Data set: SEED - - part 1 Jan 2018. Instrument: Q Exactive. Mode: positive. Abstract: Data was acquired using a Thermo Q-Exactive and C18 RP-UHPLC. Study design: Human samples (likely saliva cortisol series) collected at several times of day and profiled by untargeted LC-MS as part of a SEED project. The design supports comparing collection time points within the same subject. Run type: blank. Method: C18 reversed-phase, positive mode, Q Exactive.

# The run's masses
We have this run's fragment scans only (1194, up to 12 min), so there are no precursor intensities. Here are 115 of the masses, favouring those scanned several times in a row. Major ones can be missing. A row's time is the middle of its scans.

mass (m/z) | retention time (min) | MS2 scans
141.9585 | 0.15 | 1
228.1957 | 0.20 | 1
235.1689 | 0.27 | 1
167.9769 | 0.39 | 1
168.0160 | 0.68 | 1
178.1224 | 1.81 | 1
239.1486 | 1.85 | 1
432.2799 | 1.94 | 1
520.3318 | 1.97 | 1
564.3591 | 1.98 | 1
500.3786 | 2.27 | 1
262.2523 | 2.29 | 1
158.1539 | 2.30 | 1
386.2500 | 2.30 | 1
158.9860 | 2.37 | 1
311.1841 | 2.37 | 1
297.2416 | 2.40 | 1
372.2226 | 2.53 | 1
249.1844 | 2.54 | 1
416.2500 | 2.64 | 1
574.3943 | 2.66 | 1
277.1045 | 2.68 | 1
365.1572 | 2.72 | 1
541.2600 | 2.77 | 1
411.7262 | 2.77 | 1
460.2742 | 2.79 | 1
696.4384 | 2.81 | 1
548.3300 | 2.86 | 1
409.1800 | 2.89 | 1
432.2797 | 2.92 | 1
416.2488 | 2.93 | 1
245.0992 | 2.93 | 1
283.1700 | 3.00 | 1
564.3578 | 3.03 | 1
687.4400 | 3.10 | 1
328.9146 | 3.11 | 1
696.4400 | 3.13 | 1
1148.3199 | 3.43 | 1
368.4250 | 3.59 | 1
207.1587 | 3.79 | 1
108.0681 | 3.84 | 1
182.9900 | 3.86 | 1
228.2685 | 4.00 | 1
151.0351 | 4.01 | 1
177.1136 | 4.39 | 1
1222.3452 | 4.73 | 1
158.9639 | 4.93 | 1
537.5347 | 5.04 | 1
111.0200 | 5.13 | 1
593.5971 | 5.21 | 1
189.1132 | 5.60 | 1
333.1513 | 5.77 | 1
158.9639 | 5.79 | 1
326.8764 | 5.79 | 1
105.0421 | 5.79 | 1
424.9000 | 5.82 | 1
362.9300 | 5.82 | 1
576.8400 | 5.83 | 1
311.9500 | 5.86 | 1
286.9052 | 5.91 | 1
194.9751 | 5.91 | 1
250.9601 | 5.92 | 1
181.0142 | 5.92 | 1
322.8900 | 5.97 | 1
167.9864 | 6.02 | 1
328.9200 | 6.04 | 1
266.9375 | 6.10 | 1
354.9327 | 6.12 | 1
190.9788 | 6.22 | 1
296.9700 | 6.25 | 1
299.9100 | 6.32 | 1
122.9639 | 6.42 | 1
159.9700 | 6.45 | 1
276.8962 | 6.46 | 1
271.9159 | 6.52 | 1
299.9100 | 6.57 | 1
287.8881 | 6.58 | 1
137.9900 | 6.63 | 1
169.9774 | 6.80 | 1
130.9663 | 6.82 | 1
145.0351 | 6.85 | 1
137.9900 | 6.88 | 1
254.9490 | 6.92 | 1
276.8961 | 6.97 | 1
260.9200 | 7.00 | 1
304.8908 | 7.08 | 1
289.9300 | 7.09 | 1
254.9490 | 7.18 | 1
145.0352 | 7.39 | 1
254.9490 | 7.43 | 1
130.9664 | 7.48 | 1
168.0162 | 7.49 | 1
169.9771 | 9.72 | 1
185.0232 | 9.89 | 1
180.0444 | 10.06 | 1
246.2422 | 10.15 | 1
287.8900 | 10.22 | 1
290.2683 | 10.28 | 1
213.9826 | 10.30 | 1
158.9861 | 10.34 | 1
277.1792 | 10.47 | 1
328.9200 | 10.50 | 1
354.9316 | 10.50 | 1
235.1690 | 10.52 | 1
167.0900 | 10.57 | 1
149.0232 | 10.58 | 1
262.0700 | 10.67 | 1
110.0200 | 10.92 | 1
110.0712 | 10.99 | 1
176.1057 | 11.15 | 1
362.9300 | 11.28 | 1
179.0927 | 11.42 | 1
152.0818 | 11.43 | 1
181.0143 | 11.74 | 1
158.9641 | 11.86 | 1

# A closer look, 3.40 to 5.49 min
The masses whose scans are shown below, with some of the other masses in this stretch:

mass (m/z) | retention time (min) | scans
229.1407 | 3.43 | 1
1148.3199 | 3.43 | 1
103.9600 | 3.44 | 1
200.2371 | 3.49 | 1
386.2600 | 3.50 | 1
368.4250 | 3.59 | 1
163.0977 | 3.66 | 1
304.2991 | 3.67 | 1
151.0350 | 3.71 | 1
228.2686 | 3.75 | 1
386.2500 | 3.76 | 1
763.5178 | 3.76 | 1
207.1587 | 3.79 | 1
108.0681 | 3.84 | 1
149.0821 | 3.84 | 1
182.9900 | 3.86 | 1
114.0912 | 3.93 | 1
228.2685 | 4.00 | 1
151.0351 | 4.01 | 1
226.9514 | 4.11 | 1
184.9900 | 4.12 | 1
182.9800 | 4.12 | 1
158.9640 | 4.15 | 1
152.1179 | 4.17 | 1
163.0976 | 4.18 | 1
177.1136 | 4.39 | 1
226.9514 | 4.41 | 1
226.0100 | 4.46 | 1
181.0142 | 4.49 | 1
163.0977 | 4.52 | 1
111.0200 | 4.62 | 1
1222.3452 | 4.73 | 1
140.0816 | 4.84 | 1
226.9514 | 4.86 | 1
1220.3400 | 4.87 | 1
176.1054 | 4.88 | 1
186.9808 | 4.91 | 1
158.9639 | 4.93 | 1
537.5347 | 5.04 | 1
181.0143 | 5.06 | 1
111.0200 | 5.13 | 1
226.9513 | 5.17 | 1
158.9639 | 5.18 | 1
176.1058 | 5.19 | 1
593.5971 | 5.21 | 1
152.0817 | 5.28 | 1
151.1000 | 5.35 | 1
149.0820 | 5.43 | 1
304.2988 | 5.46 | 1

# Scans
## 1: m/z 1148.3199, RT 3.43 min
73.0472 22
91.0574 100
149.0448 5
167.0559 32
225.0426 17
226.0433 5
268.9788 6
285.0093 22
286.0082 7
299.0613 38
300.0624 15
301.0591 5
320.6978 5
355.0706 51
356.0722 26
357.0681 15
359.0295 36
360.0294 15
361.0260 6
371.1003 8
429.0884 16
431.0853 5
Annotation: Likely siloxane background ion. Estimated probability 0.95.

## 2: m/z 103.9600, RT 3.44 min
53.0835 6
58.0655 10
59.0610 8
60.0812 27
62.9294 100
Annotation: No confident formula. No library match.

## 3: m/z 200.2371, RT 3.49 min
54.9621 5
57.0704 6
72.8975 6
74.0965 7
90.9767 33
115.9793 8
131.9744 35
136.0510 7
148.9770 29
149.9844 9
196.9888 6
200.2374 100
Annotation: Tentative composition C13H30N+.

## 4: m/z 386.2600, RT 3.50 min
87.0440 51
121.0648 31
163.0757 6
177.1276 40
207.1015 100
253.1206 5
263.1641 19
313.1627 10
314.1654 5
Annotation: No confident formula. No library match.

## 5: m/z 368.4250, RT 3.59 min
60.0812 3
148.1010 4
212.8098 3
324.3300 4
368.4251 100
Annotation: Tentative composition C25H54N+.

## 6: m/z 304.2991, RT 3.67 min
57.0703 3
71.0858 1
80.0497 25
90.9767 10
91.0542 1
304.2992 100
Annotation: [M]+ of C21H38N; probably Cetylpyridinium, CCCCCCCCCCCCCCCC[n+]1ccccc1 or a near isomer. Estimated probability 0.85. Class: Pyridines and derivatives.
Chance of each structure for C21H38N [M]+:
  Cetylpyridinium, CCCCCCCCCCCCCCCC[n+]1ccccc1 0.47
  something else 0.53

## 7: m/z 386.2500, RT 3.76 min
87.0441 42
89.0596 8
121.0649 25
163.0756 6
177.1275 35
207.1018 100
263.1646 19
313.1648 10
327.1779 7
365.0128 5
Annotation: No confident formula. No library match.

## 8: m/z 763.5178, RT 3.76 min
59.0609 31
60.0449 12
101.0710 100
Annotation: No confident formula. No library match.

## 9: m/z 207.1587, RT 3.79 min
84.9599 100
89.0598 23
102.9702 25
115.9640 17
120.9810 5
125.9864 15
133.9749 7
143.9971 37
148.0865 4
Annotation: Tentative composition C10H23O4+. This spectrum alone may not be enough to confirm it. Much of the strong signal is not assigned to this ion.

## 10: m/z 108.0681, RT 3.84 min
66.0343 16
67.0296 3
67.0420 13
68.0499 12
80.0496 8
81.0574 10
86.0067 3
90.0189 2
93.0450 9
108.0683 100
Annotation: Precursor loses HCN to 81.0574. No confident formula. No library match.

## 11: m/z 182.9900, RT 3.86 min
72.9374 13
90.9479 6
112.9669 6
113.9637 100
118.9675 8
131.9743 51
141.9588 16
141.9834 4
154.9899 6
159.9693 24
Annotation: Likely inorganic or metal-containing ion. Estimated probability 0.80.

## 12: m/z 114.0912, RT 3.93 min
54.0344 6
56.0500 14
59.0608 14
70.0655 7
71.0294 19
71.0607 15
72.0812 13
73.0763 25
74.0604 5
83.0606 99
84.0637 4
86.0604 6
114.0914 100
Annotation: Precursor loses C2H2O to 72.0812. Likely formula C6H11NO ([M+H]+, ion C6H12NO+). Much of the strong signal is not assigned to this ion.

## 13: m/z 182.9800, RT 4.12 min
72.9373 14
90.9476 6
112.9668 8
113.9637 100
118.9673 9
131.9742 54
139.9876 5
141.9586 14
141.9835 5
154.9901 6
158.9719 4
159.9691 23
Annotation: Likely inorganic or metal-containing ion. Estimated probability 0.80.

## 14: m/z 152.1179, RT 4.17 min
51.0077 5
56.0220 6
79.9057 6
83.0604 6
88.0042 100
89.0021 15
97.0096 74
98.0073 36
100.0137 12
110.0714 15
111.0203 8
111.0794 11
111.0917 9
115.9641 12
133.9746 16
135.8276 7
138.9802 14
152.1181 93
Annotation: Precursor loses C3H6 to 110.0714. Ion formula C8H14N3+; adduct and structure open. A better scan would help confirm this. Much of the strong signal is not assigned to this ion.

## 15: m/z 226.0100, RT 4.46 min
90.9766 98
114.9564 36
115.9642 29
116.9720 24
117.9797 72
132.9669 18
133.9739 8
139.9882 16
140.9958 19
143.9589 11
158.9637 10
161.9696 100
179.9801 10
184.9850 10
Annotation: Likely inorganic or metal-containing ion. Estimated probability 0.80.

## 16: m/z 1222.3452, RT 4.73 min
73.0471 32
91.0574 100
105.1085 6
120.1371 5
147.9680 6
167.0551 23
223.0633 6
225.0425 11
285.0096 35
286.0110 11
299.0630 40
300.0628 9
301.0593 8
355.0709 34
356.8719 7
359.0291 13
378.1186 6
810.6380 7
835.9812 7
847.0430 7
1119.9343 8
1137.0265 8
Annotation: Likely siloxane background ion. Estimated probability 0.95.

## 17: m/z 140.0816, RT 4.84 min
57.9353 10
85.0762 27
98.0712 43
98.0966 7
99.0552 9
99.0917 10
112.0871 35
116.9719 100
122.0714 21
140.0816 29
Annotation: Precursor loses H2O to 122.0714, CO to 112.0871, C2H2O to 98.0712. Likely formula C6H9N3O ([M+H]+, ion C6H10N3O+). Estimated probability 0.92. Class: Organonitrogen compounds.

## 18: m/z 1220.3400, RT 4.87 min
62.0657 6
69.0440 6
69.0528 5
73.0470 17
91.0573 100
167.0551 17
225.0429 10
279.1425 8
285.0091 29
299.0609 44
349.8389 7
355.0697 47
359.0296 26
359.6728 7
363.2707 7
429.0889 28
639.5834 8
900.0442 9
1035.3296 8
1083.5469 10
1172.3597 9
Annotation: Likely siloxane background ion. Estimated probability 0.95.

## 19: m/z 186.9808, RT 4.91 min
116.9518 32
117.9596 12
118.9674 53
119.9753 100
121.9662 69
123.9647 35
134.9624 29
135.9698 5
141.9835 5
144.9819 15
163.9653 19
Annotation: Likely inorganic or metal-containing ion. Estimated probability 0.80.

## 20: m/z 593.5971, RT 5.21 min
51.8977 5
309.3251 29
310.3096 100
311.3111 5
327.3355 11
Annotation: [M+H]+ of C38H76N2O2; a weak lead is CCCCCCCCCCCCCCCCCC(=O)NCCNC(=O)CCCCCCCCCCCCCCCCC or something close to it. Estimated probability 0.52. Class: Fatty Acyls.
Chance of each structure for C38H76N2O2 [M+H]+:
  CCCCCCCCCCCCCCCCCC(=O)NCCNC(=O)CCCCCCCCCCCCCCCCC 0.44
  something else 0.56

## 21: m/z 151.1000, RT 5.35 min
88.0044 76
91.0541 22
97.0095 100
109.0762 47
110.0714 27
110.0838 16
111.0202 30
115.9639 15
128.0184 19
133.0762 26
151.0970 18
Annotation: Likely formula C7H10N4 ([M+H]+, ion C7H11N4+).

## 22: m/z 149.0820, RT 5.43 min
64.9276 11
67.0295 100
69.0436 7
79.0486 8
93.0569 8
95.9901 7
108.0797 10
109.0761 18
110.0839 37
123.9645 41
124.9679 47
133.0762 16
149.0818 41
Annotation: Ion formula C7H9N4+; adduct and structure open.

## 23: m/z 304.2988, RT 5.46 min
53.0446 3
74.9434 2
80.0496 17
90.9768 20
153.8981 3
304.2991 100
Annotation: Tentative composition C21H38N+.

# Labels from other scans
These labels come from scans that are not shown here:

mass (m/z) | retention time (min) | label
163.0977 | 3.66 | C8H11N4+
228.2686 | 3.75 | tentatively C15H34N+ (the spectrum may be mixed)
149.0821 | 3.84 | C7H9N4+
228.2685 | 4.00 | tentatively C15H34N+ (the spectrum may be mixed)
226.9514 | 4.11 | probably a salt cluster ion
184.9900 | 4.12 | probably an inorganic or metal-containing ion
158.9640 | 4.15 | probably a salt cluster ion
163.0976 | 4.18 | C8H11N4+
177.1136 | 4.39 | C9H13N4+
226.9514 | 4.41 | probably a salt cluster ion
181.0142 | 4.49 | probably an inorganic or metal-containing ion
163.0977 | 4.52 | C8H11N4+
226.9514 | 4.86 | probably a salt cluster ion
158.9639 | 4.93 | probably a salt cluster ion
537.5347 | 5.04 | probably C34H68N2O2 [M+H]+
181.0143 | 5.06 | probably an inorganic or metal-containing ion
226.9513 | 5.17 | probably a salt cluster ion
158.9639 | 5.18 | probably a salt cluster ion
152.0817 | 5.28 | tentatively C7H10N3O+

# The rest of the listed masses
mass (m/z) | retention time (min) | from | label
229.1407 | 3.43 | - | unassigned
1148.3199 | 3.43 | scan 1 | probably a siloxane background ion
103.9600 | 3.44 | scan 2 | unassigned
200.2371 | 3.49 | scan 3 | tentatively C13H30N+
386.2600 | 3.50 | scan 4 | unassigned
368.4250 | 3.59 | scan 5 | tentatively C25H54N+
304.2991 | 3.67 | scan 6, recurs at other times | likely Cetylpyridinium or an isomer, C21H38N [M]+, usually a lab contaminant (perhaps background, or a peak's tail)
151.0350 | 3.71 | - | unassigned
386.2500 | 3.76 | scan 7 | unassigned
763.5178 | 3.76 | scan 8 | unassigned
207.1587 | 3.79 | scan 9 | tentatively C10H23O4+ (the spectrum may be mixed)
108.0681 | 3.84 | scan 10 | unassigned
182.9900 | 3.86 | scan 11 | probably an inorganic or metal-containing ion
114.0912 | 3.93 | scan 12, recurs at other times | probably C6H11NO [M+H]+ (the spectrum may be mixed) (perhaps background, or a peak's tail)
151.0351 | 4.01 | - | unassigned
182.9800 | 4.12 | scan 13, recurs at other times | probably an inorganic or metal-containing ion (perhaps background, or a peak's tail)
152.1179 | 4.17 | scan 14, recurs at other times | probably C8H14N3+ (the spectrum may be mixed) (perhaps background, or a peak's tail)
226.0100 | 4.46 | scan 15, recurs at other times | probably an inorganic or metal-containing ion (perhaps background, or a peak's tail)
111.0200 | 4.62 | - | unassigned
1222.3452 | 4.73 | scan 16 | probably a siloxane background ion
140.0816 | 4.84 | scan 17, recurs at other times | probably C6H9N3O [M+H]+ (perhaps background, or a peak's tail)
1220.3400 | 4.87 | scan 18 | probably a siloxane background ion
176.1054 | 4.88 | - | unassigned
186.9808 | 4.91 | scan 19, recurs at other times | probably an inorganic or metal-containing ion (perhaps background, or a peak's tail)
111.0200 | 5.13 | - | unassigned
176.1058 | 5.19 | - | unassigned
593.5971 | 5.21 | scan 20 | tentatively CCCCCCCCCCCCCCCCCC(=O)NCCNC(=O)CCCCCCCCCCCCCCCCC or an isomer, C38H76N2O2 [M+H]+, usually a lab contaminant
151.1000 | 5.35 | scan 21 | probably C7H10N4 [M+H]+
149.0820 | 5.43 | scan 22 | probably C7H9N4+
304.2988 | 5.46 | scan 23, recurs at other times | tentatively C21H38N+ (perhaps background, or a peak's tail)